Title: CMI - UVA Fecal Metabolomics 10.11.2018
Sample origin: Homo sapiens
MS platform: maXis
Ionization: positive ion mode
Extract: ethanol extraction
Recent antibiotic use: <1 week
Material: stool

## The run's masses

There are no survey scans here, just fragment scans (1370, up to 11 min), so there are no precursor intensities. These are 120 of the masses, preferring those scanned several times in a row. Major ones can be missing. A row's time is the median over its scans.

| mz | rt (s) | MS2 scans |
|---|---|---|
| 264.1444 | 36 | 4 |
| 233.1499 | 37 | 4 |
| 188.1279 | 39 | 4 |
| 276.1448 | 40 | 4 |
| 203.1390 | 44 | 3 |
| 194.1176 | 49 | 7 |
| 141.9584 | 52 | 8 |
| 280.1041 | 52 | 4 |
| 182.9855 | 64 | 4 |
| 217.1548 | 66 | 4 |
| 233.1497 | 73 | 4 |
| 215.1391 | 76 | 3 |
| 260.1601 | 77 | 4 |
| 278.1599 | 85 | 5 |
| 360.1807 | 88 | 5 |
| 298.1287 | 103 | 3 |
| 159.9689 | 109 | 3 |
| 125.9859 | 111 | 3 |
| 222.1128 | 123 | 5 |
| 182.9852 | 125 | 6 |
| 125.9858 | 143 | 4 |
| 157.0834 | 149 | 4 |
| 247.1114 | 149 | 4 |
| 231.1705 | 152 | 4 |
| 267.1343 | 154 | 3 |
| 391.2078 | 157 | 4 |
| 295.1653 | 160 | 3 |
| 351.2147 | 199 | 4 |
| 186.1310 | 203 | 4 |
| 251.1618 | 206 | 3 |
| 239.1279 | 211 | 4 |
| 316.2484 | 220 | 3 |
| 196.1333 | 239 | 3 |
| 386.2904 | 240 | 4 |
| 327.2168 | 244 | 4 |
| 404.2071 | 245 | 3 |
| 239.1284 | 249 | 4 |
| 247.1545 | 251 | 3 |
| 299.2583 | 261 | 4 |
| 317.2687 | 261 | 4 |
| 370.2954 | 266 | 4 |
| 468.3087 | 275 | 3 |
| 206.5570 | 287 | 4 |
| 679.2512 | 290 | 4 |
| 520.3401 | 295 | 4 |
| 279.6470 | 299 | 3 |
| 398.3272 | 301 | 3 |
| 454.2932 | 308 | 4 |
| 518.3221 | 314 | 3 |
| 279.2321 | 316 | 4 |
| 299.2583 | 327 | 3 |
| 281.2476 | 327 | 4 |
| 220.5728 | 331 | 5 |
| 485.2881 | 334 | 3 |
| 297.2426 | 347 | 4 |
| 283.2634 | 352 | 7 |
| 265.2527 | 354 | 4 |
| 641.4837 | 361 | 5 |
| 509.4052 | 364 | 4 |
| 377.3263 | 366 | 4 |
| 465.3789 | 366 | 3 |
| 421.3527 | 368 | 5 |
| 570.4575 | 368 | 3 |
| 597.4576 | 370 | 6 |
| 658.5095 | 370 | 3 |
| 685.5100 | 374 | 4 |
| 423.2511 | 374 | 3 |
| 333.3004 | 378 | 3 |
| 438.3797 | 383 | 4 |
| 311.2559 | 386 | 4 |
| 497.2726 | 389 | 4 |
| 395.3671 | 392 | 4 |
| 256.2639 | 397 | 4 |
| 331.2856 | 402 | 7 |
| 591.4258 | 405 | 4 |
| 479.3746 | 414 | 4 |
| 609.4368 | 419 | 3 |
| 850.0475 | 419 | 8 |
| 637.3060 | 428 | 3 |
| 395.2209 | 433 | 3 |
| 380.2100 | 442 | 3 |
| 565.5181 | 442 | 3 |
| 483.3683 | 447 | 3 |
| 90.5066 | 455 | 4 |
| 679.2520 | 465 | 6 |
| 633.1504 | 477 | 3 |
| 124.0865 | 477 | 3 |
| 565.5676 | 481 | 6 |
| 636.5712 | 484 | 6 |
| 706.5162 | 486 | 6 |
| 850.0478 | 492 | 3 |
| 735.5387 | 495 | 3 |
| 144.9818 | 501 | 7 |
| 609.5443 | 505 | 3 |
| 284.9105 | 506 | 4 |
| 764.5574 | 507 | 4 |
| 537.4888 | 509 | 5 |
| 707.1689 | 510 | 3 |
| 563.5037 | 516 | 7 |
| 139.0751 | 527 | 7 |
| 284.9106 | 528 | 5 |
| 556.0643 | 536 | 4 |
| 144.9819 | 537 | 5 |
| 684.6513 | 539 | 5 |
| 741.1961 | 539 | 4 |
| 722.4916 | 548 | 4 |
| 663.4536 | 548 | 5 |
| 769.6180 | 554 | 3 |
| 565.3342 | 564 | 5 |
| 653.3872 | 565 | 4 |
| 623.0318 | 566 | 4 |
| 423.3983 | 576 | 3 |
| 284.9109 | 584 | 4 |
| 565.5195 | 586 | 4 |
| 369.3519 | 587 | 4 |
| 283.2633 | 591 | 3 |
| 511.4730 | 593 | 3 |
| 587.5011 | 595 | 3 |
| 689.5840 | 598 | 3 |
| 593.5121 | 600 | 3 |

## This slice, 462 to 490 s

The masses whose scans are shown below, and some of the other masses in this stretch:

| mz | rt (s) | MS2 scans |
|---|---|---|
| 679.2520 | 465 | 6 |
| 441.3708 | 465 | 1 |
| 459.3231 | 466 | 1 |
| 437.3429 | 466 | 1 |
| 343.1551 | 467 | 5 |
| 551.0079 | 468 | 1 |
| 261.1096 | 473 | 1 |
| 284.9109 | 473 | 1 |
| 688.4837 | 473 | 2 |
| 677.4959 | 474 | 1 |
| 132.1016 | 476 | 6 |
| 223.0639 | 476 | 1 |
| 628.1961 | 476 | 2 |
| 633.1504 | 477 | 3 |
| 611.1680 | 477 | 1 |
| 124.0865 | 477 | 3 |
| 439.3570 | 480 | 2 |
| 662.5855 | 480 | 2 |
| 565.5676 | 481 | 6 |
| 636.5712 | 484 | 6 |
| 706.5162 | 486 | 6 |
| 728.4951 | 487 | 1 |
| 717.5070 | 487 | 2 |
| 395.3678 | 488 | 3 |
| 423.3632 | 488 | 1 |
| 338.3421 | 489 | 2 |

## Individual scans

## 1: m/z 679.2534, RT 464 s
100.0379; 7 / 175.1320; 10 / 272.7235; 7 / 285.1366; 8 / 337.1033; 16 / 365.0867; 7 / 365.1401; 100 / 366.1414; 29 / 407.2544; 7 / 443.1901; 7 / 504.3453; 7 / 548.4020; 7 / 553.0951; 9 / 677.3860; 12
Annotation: Tentative composition C36H35N6O8+. A better scan would help confirm this.
Assigned peaks:
  175.1320: C9H19O3+
  285.1366: C20H17N2+
  365.0867: C18H13N4O5+
  443.1901: C22H27N4O6+

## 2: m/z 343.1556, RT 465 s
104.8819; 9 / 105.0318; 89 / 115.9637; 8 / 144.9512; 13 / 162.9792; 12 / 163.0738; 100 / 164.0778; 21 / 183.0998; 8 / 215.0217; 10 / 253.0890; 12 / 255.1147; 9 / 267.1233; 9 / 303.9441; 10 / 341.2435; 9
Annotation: The ion is C20H23O5+. A better scan would help confirm this. Much of the strong signal is not assigned to this ion.

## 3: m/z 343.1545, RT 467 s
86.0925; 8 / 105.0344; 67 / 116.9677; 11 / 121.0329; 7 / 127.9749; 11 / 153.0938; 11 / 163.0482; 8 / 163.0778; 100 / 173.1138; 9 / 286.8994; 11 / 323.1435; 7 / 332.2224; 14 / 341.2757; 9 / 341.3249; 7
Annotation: [M+H]+ of C20H22O5; best candidate, uncertain: Di(propylene glycol) dibenzoate, CC(COCC(C)OC(=O)c1ccccc1)OC(=O)c1ccccc1. Much of the strong signal is not assigned to this ion.

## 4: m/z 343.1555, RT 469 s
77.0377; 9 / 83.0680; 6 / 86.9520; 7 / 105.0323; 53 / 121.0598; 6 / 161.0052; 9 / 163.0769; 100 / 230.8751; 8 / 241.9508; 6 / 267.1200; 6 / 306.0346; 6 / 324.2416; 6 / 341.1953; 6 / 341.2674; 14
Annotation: The ion is C20H23O5+. A better scan would help confirm this.

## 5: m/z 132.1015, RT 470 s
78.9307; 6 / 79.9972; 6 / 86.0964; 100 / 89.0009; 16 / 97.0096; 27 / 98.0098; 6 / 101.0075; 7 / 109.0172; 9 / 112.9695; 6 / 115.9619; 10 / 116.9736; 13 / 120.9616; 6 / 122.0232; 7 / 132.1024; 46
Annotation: C6H14NO2+; most likely C6H13NO2 as [M+H]+. No structure assigned. A better scan would help confirm this.
Structure candidates for C6H13NO2 [M+H]+, most likely first:
  Leucine, CC(C)CC(N)C(=O)O: 0.11
  Isoleucine, CCC(C)C(N)C(=O)O: 0.05
  Norleucine, CCCCC(N)C(=O)O: 0.03
  none of these: 0.81
Assigned peaks:
  86.0964: C5H12N+ loss of CH2O2
  132.1024: C6H14NO2+ (precursor)

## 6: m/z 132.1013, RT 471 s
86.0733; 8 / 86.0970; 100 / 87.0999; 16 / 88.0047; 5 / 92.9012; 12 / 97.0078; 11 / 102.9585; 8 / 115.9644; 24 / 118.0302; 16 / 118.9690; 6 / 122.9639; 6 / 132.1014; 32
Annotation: C6H14NO2+; most likely C6H13NO2 as [M+H]+. No structure assigned. A better scan would help confirm this.
Structure candidates for C6H13NO2 [M+H]+, most likely first:
  Leucine, CC(C)CC(N)C(=O)O: 0.47
  Isoleucine, CCC(C)C(N)C(=O)O: 0.04
  none of these: 0.49
Assigned peaks:
  86.0970: C5H12N+ loss of CH2O2
  132.1014: C6H14NO2+ (precursor)

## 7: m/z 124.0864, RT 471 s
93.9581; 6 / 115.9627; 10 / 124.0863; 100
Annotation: Tentative composition C6H10N3+. A better scan would help confirm this.

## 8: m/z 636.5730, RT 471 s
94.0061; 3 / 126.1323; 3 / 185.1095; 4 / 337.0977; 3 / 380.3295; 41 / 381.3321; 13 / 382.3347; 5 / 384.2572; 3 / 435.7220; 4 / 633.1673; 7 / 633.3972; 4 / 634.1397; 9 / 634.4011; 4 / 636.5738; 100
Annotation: No confident formula. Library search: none.

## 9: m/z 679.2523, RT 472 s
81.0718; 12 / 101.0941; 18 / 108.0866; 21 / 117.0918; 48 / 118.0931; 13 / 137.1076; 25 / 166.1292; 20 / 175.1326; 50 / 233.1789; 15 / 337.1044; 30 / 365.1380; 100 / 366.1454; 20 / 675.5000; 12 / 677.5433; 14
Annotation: Tentative composition C36H35N6O8+.
Assigned peaks:
  137.1076: C8H13N2+
  175.1326: C9H19O3+
  337.1044: C16H13N6O3+

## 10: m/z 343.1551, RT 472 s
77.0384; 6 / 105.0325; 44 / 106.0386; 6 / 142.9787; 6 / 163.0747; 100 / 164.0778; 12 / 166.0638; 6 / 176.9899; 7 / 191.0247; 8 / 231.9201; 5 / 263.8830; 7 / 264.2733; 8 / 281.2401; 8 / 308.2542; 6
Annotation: [M+H]+ of C20H22O5; a weak lead is Di(propylene glycol) dibenzoate, CC(COCC(C)OC(=O)c1ccccc1)OC(=O)c1ccccc1 or something close to it. A better scan would help confirm this.
Structure candidates for C20H22O5 [M+H]+, most likely first:
  Di(propylene glycol) dibenzoate, CC(COCC(C)OC(=O)c1ccccc1)OC(=O)c1ccccc1: 0.39
  2-(2-benzoyloxypropoxy)propyl benzoate, CC(COC(=O)c1ccccc1)OCC(C)OC(=O)c1ccccc1: 0.06
  3-(3-benzoyloxypropoxy)propyl benzoate, O=C(OCCCOCCCOC(=O)c1ccccc1)c1ccccc1: 0.05
  none of these: 0.50
Assigned peaks:
  77.0384: C6H5+
  105.0325: C7H5O+
  163.0747: C10H11O2+

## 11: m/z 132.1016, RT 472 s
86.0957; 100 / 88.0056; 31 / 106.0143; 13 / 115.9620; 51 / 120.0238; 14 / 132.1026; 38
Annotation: C6H14NO2+; most likely C6H13NO2 as [M+H]+. No structure assigned.

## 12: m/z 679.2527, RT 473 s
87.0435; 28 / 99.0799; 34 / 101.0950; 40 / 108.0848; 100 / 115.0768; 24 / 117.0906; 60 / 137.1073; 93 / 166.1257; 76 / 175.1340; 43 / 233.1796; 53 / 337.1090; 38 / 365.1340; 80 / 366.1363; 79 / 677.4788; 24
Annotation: Tentative composition C36H35N6O8+. A better scan would help confirm this.
Assigned peaks:
  87.0435: C4H7O2+
  99.0799: C6H11O+
  101.0950: C6H13O+
  117.0906: C6H13O2+
  137.1073: C8H13N2+
  175.1340: C12H17N+•
  337.1090: C9H17N6O8+
  366.1363: C24H18N2O2+•

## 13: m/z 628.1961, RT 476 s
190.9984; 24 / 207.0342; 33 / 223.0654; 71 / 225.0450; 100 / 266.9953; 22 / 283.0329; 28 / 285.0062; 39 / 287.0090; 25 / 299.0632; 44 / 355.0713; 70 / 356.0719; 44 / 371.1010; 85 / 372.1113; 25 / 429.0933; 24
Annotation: Likely siloxane background ion. A better scan would help confirm this.

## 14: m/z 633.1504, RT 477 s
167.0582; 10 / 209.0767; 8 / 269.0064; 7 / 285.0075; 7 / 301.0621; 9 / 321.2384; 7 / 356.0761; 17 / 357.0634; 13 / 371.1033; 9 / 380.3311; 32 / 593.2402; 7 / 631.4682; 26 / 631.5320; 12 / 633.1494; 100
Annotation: Tentative composition C33H31Cl2N4O3S+. A better scan would help confirm this.

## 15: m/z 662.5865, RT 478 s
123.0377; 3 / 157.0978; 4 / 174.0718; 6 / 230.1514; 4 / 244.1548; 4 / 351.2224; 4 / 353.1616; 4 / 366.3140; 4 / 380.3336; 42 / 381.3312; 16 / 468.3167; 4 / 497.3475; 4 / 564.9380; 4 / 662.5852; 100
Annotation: Tentative composition C45H76NO2+.

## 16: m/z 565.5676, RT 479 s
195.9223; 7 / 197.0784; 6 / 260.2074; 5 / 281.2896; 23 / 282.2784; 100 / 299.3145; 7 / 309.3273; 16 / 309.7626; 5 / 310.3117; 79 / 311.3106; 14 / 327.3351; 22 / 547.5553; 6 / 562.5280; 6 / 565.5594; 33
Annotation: The ion is C36H73N2O2+. A better scan would help confirm this.

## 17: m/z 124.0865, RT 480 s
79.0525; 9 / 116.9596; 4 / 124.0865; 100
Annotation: The ion is C6H10N3+. A better scan would help confirm this.

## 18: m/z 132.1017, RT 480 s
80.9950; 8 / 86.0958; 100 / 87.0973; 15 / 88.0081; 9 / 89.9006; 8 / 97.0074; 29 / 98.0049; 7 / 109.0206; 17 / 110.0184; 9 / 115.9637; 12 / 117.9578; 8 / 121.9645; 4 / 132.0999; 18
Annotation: [M+H]+ of C6H13NO2; a weak lead is Leucine, CC(C)CC(N)C(=O)O or something close to it.
Assigned peaks:
  86.0958: C5H12N+ loss of CH2O2

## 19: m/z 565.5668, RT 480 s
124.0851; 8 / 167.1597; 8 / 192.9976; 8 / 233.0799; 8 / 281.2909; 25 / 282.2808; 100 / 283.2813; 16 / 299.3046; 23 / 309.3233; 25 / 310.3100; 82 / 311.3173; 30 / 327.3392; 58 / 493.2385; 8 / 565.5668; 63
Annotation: Tentative composition C36H73N2O2+.

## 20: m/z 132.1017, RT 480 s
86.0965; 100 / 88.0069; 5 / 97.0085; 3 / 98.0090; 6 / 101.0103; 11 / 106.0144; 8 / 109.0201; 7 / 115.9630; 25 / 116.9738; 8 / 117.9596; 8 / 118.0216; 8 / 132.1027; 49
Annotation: [M+H]+ of C6H13NO2; a weak lead is Leucine, CC(C)CC(N)C(=O)O or something close to it. Likely class: Carboxylic acids and derivatives.
Assigned peaks:
  86.0965: C5H12N+ loss of CH2O2
  132.1027: C6H14NO2+ (precursor)

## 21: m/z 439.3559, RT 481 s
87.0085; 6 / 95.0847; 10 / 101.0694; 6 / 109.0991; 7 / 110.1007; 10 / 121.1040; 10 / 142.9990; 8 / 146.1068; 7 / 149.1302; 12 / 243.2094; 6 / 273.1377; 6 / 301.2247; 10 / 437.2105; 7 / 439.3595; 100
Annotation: Low-mass fragments fit 95.0847 C7H11+. No confident formula. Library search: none.

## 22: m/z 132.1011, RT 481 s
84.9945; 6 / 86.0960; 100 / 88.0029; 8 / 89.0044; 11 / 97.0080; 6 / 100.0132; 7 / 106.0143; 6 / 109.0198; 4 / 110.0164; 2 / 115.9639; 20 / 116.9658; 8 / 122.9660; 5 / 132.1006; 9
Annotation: [M+H]+ of C6H13NO2; a weak lead is Leucine, CC(C)CC(N)C(=O)O or something close to it.
Assigned peaks:
  86.0960: C5H12N+ loss of CH2O2
  132.1006: C6H14NO2+ (precursor)

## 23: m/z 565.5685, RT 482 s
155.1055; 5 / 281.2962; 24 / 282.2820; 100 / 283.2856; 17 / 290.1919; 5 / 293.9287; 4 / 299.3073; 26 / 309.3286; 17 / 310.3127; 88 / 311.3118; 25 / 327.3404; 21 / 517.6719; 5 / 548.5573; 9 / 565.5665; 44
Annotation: The ion is C36H73N2O2+. A better scan would help confirm this.

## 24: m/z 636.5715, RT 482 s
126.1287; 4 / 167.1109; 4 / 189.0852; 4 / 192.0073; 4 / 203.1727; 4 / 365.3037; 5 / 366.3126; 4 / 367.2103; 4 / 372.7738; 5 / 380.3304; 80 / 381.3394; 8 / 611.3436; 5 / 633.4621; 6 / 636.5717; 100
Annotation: Tentative composition C43H74NO2+.
Assigned peaks:
  380.3304: C27H42N+
  636.5717: C43H74NO2+ (precursor)

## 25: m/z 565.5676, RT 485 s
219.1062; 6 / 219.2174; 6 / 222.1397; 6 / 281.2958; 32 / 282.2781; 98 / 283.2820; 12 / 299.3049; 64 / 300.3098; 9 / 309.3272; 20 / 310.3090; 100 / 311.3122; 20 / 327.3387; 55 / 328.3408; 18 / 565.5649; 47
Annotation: Likely N-[2-(hexadecanoylamino)ethyl]octadecanamide, CCCCCCCCCCCCCCCCCC(=O)NCCNC(=O)CCCCCCCCCCCCCCC or a close isomer (C36H72N2O2, [M+H]+). A better scan would help confirm this.
Assigned peaks:
  282.2781: C18H36NO+
  299.3049: C18H39N2O+
  310.3090: C20H40NO+
  565.5649: C36H73N2O2+ (precursor)

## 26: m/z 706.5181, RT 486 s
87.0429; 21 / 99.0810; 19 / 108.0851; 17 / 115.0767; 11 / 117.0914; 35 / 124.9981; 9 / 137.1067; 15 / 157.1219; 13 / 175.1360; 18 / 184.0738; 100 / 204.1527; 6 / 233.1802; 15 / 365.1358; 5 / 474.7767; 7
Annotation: Low-mass fragments fit 157.1219 C9H17O2+, 137.1067 C8H13N2+. No confident formula. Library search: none.

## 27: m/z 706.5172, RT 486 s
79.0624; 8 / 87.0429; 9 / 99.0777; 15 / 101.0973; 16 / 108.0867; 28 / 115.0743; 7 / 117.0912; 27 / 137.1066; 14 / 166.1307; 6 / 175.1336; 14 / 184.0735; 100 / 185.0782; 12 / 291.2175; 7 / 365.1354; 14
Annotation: Low-mass fragments fit 137.1066 C8H13N2+, 117.0912 C6H13O2+. No confident formula. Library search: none.

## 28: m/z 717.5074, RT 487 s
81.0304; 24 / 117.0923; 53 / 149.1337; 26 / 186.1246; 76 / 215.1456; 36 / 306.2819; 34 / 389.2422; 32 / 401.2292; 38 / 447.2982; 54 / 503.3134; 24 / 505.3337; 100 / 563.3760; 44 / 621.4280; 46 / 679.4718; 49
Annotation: No confident formula. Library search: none.

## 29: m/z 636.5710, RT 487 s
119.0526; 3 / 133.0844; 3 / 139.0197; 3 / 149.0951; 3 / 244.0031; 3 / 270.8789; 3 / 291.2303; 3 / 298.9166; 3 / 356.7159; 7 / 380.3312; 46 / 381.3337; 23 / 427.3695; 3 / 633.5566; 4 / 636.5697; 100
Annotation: Tentative composition C43H74NO2+.
Assigned peaks:
  149.0951: C10H13O+
  291.2303: C19H31O2+
  380.3312: C27H42N+
  636.5697: C43H74NO2+ (precursor)

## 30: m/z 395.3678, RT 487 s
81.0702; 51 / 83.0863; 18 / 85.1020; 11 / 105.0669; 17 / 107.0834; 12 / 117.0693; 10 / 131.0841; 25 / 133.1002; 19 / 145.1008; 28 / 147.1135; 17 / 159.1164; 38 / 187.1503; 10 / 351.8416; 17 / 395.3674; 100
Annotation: The ion is C29H47+. A better scan would help confirm this.

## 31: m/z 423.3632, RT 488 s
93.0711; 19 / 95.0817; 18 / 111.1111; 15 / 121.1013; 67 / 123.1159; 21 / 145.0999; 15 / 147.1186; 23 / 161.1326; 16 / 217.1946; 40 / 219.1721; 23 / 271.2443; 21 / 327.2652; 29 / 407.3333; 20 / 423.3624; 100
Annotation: The ion is C30H47O+. A better scan would help confirm this.

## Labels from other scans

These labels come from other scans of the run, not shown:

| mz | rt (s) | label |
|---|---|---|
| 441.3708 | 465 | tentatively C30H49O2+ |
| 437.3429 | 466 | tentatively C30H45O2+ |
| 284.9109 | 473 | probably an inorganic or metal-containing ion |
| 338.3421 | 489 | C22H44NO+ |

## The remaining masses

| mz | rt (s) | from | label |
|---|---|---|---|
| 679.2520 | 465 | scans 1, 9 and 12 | tentatively C36H35N6O8+ |
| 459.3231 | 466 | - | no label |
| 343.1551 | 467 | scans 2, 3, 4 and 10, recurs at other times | tentatively Di(propylene glycol) dibenzoate, C20H22O5 [M+H]+ (the spectrum may be mixed), usually a lab contaminant (perhaps background, or a peak's tail) |
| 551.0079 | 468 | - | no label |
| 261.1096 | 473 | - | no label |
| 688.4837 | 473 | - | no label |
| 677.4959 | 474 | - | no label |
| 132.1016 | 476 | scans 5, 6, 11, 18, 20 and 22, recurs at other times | tentatively Leucine or an isomer, C6H13NO2 [M+H]+ (perhaps background, or a peak's tail) |
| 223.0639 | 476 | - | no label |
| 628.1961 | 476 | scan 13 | probably a siloxane background ion |
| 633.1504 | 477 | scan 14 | tentatively C33H31Cl2N4O3S+ |
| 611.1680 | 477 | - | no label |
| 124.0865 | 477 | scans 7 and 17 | tentatively C6H10N3+ |
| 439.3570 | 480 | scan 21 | no label |
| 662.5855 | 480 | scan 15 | tentatively C45H76NO2+ |
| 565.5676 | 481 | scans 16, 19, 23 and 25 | likely N-[2-(hexadecanoylamino)ethyl]octadecanamide or an isomer, C36H72N2O2 [M+H]+, usually a lab contaminant |
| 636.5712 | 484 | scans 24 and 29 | tentatively C43H74NO2+ |
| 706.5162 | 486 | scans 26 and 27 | no label |
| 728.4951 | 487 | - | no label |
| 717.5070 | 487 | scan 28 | no label |
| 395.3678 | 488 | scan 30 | probably C29H47+ |
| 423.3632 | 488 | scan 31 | probably C30H47O+ |